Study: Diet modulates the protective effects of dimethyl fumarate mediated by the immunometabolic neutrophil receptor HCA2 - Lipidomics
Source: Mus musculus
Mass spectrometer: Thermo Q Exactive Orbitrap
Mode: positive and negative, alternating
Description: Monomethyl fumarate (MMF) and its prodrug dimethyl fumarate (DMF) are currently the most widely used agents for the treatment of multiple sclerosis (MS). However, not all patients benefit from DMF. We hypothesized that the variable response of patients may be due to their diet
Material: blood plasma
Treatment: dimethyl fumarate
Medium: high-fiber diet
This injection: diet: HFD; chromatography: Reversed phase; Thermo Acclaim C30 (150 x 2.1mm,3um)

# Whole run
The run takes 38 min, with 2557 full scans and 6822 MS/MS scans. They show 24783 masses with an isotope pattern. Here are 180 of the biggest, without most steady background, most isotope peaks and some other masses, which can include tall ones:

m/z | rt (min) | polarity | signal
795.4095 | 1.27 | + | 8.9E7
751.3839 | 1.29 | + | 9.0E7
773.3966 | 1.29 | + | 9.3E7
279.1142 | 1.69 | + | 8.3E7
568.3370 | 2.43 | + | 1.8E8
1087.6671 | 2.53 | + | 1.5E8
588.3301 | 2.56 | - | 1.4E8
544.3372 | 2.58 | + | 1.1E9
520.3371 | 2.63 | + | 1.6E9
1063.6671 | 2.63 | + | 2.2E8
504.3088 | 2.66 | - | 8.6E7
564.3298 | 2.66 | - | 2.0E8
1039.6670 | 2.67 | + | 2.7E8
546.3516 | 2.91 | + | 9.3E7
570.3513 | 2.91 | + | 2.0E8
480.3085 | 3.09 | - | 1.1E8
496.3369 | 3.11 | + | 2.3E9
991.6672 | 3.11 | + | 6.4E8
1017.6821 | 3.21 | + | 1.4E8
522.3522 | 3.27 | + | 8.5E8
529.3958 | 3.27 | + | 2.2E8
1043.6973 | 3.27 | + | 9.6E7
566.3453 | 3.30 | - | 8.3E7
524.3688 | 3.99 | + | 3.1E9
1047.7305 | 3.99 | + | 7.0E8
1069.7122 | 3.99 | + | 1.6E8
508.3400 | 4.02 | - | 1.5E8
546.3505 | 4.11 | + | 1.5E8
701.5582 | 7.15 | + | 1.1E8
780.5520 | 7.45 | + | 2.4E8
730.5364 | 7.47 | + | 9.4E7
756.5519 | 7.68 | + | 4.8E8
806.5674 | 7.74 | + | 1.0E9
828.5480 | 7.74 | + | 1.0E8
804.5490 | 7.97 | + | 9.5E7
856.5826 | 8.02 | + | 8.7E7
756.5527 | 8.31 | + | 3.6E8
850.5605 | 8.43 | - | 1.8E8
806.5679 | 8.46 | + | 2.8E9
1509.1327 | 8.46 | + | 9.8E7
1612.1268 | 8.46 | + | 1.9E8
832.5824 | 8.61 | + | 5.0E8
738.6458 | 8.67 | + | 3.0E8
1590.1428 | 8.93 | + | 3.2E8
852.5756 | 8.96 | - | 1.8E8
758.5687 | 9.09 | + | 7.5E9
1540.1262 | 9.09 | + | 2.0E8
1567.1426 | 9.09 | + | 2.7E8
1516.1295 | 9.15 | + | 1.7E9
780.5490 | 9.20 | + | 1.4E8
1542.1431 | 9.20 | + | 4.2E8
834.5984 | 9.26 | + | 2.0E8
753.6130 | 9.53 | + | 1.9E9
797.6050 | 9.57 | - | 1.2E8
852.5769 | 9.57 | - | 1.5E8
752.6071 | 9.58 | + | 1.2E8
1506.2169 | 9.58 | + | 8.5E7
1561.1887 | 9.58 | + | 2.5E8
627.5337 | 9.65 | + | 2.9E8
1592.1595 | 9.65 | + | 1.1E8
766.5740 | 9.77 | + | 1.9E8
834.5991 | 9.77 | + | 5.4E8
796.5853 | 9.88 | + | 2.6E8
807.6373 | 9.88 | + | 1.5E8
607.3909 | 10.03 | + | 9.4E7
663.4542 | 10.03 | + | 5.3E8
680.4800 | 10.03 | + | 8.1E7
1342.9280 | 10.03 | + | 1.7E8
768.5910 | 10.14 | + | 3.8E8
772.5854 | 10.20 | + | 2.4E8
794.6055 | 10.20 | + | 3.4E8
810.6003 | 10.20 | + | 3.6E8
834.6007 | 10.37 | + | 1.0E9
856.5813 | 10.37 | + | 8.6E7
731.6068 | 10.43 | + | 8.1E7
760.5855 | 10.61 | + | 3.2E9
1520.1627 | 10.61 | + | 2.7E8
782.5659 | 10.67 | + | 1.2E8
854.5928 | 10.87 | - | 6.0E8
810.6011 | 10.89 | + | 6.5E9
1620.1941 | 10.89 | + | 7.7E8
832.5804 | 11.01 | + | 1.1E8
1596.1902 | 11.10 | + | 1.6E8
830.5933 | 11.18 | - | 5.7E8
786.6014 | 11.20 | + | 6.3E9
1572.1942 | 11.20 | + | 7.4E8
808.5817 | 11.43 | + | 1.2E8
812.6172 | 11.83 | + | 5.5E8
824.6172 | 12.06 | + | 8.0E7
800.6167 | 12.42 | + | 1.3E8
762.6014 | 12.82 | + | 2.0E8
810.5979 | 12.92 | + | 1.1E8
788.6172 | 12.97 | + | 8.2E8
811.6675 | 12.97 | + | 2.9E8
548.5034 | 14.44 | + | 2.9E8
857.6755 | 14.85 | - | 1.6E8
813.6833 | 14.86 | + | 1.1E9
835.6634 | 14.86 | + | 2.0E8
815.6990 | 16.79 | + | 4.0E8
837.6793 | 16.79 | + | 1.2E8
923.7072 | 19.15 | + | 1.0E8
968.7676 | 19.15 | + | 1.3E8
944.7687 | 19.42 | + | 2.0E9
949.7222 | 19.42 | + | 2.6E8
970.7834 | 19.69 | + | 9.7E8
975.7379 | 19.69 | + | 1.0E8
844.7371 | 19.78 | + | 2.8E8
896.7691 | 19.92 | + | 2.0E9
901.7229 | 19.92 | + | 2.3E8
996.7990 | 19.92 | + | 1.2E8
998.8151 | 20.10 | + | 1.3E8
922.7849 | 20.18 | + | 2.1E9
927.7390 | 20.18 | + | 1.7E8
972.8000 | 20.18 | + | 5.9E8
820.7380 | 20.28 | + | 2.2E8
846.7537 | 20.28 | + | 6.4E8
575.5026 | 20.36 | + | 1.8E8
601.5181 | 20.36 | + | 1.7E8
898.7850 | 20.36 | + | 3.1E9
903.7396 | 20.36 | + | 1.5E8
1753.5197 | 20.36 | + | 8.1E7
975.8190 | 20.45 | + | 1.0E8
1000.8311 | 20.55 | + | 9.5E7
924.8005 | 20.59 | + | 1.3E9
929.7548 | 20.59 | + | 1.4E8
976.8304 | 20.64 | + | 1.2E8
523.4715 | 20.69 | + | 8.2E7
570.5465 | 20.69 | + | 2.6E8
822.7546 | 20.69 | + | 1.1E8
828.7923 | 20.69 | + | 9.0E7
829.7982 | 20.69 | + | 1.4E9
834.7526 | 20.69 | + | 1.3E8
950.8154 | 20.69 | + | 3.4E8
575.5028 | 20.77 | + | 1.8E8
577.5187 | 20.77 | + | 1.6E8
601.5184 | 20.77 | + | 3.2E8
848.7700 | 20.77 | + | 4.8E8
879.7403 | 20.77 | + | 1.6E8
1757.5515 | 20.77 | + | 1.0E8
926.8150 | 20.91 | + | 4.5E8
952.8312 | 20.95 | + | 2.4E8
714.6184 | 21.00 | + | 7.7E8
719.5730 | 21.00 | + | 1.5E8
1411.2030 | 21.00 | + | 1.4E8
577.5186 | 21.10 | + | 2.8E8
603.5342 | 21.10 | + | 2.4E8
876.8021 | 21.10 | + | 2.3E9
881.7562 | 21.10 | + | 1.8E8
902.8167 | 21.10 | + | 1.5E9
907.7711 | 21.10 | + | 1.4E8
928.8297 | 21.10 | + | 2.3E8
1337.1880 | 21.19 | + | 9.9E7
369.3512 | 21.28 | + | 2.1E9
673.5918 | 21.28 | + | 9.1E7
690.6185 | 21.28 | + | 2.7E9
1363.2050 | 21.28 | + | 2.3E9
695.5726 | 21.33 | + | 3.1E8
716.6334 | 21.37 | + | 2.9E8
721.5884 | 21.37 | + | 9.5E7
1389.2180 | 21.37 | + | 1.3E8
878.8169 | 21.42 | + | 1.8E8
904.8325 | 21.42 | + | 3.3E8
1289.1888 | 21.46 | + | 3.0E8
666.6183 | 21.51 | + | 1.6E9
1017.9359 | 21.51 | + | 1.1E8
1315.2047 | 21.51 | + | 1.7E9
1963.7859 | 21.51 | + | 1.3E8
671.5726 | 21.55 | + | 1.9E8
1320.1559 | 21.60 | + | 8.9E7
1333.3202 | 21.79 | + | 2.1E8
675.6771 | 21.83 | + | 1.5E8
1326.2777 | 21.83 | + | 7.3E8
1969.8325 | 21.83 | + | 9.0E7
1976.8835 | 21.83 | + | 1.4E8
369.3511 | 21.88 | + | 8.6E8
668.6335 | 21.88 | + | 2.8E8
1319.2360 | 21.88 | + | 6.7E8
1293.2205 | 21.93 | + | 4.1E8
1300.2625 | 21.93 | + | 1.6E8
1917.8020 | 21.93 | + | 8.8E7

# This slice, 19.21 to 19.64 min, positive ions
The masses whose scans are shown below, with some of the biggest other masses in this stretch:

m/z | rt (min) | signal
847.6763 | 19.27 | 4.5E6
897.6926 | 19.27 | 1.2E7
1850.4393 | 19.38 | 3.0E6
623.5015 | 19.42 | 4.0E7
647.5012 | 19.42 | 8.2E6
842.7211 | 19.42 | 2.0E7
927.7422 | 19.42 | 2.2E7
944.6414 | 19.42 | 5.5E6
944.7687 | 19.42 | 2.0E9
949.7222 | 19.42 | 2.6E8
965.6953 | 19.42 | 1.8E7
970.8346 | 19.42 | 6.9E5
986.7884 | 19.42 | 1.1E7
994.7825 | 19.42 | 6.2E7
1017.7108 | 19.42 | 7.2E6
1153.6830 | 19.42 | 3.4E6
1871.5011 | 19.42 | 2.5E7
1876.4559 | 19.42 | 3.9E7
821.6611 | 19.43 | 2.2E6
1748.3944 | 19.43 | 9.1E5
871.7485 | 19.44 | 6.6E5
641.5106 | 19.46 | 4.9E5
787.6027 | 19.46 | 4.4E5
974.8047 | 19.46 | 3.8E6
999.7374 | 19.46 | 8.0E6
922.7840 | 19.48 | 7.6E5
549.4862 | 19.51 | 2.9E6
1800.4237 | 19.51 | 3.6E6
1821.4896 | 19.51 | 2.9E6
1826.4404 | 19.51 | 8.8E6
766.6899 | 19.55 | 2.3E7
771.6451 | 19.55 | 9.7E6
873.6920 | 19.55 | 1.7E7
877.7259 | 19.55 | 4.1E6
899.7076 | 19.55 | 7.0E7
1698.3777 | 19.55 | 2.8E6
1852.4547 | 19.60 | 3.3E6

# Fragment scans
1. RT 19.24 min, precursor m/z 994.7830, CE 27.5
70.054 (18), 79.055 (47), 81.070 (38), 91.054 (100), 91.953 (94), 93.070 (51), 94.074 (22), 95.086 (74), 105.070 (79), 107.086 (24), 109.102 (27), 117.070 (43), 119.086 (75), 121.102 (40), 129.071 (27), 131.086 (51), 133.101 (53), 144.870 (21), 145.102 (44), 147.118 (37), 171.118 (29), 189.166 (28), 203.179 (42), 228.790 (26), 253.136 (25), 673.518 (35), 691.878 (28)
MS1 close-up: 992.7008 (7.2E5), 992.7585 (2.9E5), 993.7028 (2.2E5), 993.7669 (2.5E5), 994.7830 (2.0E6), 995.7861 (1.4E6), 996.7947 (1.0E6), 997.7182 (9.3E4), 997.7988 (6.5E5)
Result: C65H104NO6+; most likely C65H100O6 as [M+NH4]+. No structure assigned.
Peak assignments: 79.055 = C6H7+ | 81.070 = C6H9+ | 91.054 = C7H7+ | 93.070 = C7H9+ | 95.086 = C7H11+ | 105.070 = C8H9+ | 107.086 = C8H11+ | 109.102 = C8H13+ | 117.070 = C9H9+ | 119.086 = C9H11+ | 121.102 = C9H13+ | 129.071 = C10H9+ | 131.086 = C10H11+ | 133.101 = C10H13+ | 145.102 = C11H13+ | 147.118 = C11H15+ | 171.118 = C13H15+ | 203.179 = C15H23+ | 673.518 = C45H69O4+

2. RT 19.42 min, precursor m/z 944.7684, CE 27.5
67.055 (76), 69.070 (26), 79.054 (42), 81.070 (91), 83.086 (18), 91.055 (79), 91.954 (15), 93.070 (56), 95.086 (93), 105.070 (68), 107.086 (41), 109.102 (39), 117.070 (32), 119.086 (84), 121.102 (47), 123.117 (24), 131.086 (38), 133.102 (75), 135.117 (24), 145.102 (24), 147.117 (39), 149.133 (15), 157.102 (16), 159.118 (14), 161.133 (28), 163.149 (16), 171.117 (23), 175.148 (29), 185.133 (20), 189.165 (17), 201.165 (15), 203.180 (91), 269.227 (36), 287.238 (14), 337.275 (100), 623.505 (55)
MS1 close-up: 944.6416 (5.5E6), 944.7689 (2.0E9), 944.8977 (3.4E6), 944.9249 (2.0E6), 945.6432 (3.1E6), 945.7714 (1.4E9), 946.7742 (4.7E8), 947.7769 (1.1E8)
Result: Ion formula probably C61H100NO6+.

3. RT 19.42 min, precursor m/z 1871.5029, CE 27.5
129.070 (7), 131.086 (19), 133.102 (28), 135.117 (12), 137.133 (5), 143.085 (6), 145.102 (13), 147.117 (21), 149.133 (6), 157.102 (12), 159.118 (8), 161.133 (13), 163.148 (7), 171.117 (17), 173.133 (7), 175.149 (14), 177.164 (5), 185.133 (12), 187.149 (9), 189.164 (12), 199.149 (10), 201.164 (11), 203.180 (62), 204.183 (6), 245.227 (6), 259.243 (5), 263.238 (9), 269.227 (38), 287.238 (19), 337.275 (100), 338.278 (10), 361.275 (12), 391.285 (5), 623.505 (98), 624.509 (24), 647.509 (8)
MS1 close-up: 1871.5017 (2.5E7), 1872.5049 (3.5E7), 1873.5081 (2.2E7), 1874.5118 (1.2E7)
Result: Ion formula probably C122H200NO12+.
Peak assignments: 129.070 = C10H9+ | 131.086 = C10H11+ | 133.102 = C10H13+ | 135.117 = C10H15+ | 137.133 = C10H17+ | 143.085 = C11H11+ | 145.102 = C11H13+ | 147.117 = C11H15+ | 149.133 = C11H17+ | 157.102 = C12H13+ | 159.118 = C12H15+ | 161.133 = C12H17+ | 163.148 = C12H19+ | 171.117 = C13H15+ | 173.133 = C13H17+ | 175.149 = C13H19+ | 177.164 = C13H21+ | 185.133 = C14H17+ | 187.149 = C14H19+ | 189.164 = C14H21+ | 199.149 = C15H19+ | 201.164 = C15H21+ | 203.180 = C15H23+ | 245.227 = C18H29+ | 259.243 = C19H31+ | 263.238 = C18H31O+ | 269.227 = C20H29+ | 287.238 = C20H31O+ | 337.275 = C21H37O3+ | 361.275 = C23H37O3+ | 391.285 = C24H39O4+

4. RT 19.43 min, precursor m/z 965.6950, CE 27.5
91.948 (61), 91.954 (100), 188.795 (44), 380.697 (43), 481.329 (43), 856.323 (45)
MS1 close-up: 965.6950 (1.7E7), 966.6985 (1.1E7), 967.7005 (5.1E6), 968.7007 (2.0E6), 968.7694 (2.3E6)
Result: Composition C61H98KO6+; not identified further. Another ion of the same compound would help confirm this. Much of the strong signal is not assigned to this ion.

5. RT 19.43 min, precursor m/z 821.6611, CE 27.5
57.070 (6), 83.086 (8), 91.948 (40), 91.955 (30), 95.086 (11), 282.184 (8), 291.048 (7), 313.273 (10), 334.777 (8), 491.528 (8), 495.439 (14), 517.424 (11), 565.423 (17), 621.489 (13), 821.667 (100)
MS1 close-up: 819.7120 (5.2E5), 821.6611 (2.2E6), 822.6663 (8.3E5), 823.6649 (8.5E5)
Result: Ion formula probably C51H90NaO6+. A better scan would help confirm this.
Peak assignments: 57.070 = C4H9+ | 83.086 = C6H11+ | 95.086 = C7H11+ | 282.184 = C16H26O4+• | 313.273 = C19H37O3+ | 565.423 = C35H58NaO4+ | 621.489 = C39H66NaO4+ | 821.667 = precursor

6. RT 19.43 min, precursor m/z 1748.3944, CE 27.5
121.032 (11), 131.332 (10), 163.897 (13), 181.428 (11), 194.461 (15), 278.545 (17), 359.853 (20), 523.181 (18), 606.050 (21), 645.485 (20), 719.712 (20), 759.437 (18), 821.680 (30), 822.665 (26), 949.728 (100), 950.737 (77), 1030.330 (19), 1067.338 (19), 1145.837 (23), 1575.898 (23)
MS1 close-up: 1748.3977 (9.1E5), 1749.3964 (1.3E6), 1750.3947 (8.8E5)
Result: Ion formula probably C112H188NaO12+. Another ion of the same compound would help confirm this. Much of the strong signal is not assigned to this ion.

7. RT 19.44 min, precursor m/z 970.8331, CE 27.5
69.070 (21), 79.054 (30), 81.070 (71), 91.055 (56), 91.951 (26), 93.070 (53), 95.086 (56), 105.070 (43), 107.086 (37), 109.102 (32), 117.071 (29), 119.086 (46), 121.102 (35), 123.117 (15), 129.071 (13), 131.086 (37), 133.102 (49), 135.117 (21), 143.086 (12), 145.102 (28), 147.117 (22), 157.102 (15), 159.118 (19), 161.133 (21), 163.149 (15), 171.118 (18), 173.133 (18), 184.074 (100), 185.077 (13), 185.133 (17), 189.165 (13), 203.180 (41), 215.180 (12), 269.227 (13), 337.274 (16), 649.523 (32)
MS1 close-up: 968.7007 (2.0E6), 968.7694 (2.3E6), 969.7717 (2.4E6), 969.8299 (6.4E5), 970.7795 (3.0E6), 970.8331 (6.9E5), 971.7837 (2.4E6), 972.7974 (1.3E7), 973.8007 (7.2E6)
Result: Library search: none. Formula: undetermined. Fragments with one fitting formula: 173.133 C13H17+, 171.118 C13H15+, 163.149 C12H19+, 161.133 C12H17+, 159.118 C12H15+, 157.102 C12H13+, 147.117 C11H15+, 145.102 C11H13+, 143.086 C11H11+, 135.117 C10H15+, 133.102 C10H13+, 131.086 C10H11+, 129.071 C10H9+, 123.117 C9H15+, 121.102 C9H13+, 119.086 C9H11+, 117.071 C9H9+, 109.102 C8H13+, 107.086 C8H11+, 105.070 C8H9+, 95.086 C7H11+, 93.070 C7H9+, 91.055 C7H7+, 81.070 C6H9+, 79.054 C6H7+, 69.070 C5H9+. The spectrum may be mixed.

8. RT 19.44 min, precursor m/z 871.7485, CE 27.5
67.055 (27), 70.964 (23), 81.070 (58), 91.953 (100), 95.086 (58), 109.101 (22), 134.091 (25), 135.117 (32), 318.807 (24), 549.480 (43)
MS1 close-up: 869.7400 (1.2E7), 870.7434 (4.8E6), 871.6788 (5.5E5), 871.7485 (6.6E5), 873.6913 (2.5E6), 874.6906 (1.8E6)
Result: Composition C54H99N2O6+; not identified further. Another ion of the same compound would help confirm this.
Peak assignments: 67.055 = C5H7+ | 81.070 = C6H9+ | 95.086 = C7H11+ | 109.101 = C8H13+ | 135.117 = C10H15+ | 549.480 = C34H63NO4+•

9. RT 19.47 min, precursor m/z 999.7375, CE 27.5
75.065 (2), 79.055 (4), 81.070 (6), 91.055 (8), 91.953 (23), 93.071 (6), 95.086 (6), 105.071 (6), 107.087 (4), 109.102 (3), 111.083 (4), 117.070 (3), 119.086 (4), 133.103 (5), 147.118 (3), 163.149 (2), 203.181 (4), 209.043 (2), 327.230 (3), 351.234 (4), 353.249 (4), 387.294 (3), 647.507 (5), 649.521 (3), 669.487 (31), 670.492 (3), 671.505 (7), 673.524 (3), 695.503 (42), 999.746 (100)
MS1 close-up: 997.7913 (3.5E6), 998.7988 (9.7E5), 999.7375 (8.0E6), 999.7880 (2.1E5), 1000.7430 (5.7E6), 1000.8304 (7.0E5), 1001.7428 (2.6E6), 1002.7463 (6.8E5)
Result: This mass peaks at the same time as that of scan 1, and the two masses fit one molecule, C65H100O6, as [M+NH4]+ there and [M+Na]+ here. The ion is then C65H100NaO6+.
Peak assignments: 79.055 = C6H7+ | 81.070 = C6H9+ | 91.055 = C7H7+ | 93.071 = C7H9+ | 95.086 = C7H11+ | 105.071 = C8H9+ | 107.087 = C8H11+ | 109.102 = C8H13+ | 117.070 = C9H9+ | 119.086 = C9H11+ | 147.118 = C11H15+ | 163.149 = C12H19+ | 203.181 = C15H23+ | 209.043 = C8H10NaO5+ | 327.230 = C20H32NaO2+ | 351.234 = C24H31O2+ | 673.524 = C45H69O4+ | 999.746 = precursor

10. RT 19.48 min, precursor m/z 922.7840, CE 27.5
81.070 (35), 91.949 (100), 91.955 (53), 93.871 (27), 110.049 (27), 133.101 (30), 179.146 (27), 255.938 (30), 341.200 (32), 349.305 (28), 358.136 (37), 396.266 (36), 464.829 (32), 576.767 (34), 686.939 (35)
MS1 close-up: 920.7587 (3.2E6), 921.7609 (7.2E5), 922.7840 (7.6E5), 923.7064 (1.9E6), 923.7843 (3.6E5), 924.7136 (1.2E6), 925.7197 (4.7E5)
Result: Ion formula probably C59H104NO6+. Much of the strong signal is not assigned to this ion.

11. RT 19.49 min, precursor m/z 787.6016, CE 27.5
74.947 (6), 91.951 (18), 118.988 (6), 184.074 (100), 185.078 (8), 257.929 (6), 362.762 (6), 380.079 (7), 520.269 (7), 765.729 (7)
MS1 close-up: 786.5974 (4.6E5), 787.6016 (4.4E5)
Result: Ion formula probably C44H85NO8P+. The selected precursor is its M+1 isotope peak.

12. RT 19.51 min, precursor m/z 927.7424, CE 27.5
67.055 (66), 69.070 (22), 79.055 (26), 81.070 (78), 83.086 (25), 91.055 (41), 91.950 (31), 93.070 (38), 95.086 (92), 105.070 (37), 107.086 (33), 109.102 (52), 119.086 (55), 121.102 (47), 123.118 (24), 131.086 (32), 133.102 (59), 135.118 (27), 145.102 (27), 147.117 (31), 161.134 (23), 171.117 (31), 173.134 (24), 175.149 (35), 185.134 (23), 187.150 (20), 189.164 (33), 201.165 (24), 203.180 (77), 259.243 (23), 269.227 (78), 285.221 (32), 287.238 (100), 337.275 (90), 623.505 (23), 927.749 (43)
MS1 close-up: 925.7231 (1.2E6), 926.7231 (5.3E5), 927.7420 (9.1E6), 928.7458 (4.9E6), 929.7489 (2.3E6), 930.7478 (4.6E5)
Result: Appears at about the same time as scan 4, and the two masses fit one molecule, C61H98O6, as [M+K]+ there and [M+H]+ here. From this scan alone: Ion formula probably C59H100NaO6+.
Peak assignments: 67.055 = C5H7+ | 69.070 = C5H9+ | 79.055 = C6H7+ | 81.070 = C6H9+ | 83.086 = C6H11+ | 91.055 = C7H7+ | 93.070 = C7H9+ | 95.086 = C7H11+ | 105.070 = C8H9+ | 107.086 = C8H11+ | 109.102 = C8H13+ | 119.086 = C9H11+ | 121.102 = C9H13+ | 123.118 = C9H15+ | 131.086 = C10H11+ | 133.102 = C10H13+ | 135.118 = C10H15+ | 145.102 = C11H13+ | 147.117 = C11H15+ | 161.134 = C12H17+ | 171.117 = C13H15+ | 173.134 = C13H17+ | 175.149 = C13H19+ | 185.134 = C14H17+ | 187.150 = C14H19+ | 189.164 = C14H21+ | 201.165 = C15H21+ | 203.180 = C15H23+ | 259.243 = C19H31+ | 269.227 = C20H29+ | 287.238 = C20H31O+ | 927.749 = precursor

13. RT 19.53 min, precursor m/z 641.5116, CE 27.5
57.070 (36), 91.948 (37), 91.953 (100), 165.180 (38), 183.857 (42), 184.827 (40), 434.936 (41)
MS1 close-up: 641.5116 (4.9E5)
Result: Likely inorganic or metal-containing ion.

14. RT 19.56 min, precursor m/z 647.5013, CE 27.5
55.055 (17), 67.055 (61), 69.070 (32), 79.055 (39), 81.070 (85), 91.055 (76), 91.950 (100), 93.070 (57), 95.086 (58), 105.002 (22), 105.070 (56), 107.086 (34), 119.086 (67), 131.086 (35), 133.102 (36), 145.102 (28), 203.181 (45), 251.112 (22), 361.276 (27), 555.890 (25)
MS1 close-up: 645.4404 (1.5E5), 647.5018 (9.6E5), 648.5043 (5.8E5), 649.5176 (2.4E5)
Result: Ion formula probably C43H67O4+. A better scan would help confirm this.
Peak assignments: 55.055 = C4H7+ | 67.055 = C5H7+ | 69.070 = C5H9+ | 79.055 = C6H7+ | 81.070 = C6H9+ | 91.055 = C7H7+ | 93.070 = C7H9+ | 95.086 = C7H11+ | 105.070 = C8H9+ | 107.086 = C8H11+ | 119.086 = C9H11+ | 131.086 = C10H11+ | 133.102 = C10H13+ | 145.102 = C11H13+ | 203.181 = C15H23+ | 361.276 = C23H37O3+

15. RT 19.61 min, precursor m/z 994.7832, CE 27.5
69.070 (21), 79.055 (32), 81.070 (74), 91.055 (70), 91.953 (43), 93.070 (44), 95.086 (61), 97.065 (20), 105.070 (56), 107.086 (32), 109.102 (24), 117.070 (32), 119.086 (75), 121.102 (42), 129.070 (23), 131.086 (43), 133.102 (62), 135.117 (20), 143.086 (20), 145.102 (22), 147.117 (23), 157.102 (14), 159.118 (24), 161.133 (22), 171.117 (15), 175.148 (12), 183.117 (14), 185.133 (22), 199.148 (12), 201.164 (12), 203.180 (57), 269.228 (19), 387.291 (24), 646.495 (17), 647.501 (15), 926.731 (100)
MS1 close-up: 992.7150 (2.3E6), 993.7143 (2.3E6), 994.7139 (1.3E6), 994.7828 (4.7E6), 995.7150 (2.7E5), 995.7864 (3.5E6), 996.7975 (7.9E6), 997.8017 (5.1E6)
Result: Composition C65H104NO6+; not identified further. Likely class: Glycerolipids.
Peak assignments: 69.070 = C5H9+ | 79.055 = C6H7+ | 81.070 = C6H9+ | 91.055 = C7H7+ | 93.070 = C7H9+ | 95.086 = C7H11+ | 97.065 = C6H9O+ | 105.070 = C8H9+ | 107.086 = C8H11+ | 109.102 = C8H13+ | 117.070 = C9H9+ | 119.086 = C9H11+ | 121.102 = C9H13+ | 129.070 = C10H9+ | 131.086 = C10H11+ | 133.102 = C10H13+ | 135.117 = C10H15+ | 143.086 = C11H11+ | 145.102 = C11H13+ | 147.117 = C11H15+ | 157.102 = C12H13+ | 159.118 = C12H15+ | 161.133 = C12H17+ | 171.117 = C13H15+ | 175.148 = C13H19+ | 183.117 = C14H15+ | 185.133 = C14H17+ | 199.148 = C15H19+ | 201.164 = C15H21+ | 203.180 = C15H23+ | 269.228 = C20H29+ | 387.291 = C25H39O3+ | 646.495 = C43H66O4+• | 647.501 = C43H67O4+ | 926.731 = C60H96NO6+ loss of C5H8

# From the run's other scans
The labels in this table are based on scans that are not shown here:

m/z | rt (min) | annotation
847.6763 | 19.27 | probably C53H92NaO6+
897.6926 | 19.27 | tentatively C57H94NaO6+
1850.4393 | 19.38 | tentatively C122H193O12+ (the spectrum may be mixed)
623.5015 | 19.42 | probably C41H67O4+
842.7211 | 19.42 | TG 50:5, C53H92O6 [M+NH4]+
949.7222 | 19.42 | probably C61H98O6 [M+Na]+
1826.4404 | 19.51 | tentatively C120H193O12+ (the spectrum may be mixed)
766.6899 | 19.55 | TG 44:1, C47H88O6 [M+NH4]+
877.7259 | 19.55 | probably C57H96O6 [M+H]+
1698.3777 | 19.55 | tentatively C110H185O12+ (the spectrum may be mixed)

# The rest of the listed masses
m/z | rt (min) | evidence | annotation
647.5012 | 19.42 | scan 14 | tentatively C43H67O4+
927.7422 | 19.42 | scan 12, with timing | tentatively C59H100NaO6+, though it may just be [M+H]+ of the molecule that gives 949.7222 (C61H98O6)
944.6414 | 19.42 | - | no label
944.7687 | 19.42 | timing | probably [M+NH4]+ of the molecule that gives 949.7222 (C61H98O6)
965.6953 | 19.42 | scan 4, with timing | probably [M+K]+ of the molecule that gives 949.7222 (C61H98O6)
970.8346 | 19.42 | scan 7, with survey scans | probably an isotope peak of 969.8307
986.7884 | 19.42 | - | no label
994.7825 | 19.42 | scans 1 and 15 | probably C65H100O6 [M+NH4]+
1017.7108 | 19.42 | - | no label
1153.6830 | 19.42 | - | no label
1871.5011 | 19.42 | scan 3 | tentatively C122H200NO12+
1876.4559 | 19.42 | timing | probably [2M+Na]+ of the molecule that gives 949.7222 (C61H98O6)
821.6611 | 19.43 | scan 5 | tentatively C51H90NaO6+
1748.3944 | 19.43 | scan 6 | tentatively C112H188NaO12+ (the spectrum may be mixed)
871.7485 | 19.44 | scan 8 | probably C54H99N2O6+
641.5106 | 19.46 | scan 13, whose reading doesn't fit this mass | no label
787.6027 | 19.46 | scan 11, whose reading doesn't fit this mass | no label
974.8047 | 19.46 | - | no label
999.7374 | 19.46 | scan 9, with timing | probably [M+Na]+ of the molecule that gives 994.7825 (C65H100O6)
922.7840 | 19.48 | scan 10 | tentatively C59H104NO6+ (the spectrum may be mixed)
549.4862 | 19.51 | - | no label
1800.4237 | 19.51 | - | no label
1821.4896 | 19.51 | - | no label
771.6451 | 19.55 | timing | probably [M+Na]+ of the molecule that gives 766.6899 (TG 44:1)
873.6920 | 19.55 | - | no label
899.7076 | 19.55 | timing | probably [M+Na]+ of the molecule that gives 877.7259 (C57H96O6)
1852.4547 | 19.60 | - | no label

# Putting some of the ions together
- At 19.42 min, 2 masses probably come from one molecule, C65H100O6: 994.7825 [M+NH4]+ and 999.7374 [M+Na]+.
- At 19.42 min, 4 masses probably come from one molecule, C61H98O6: 949.7222 [M+Na]+, 944.7687 [M+NH4]+, 965.6953 [M+K]+ and 1876.4559 [2M+Na]+.
- At 19.55 min, 2 masses probably come from one molecule, TG 44:1 (C47H88O6): 766.6899 [M+NH4]+ and 771.6451 [M+Na]+.
- At 19.55 min, 2 masses probably come from one molecule, C57H96O6: 877.7259 [M+H]+ and 899.7076 [M+Na]+.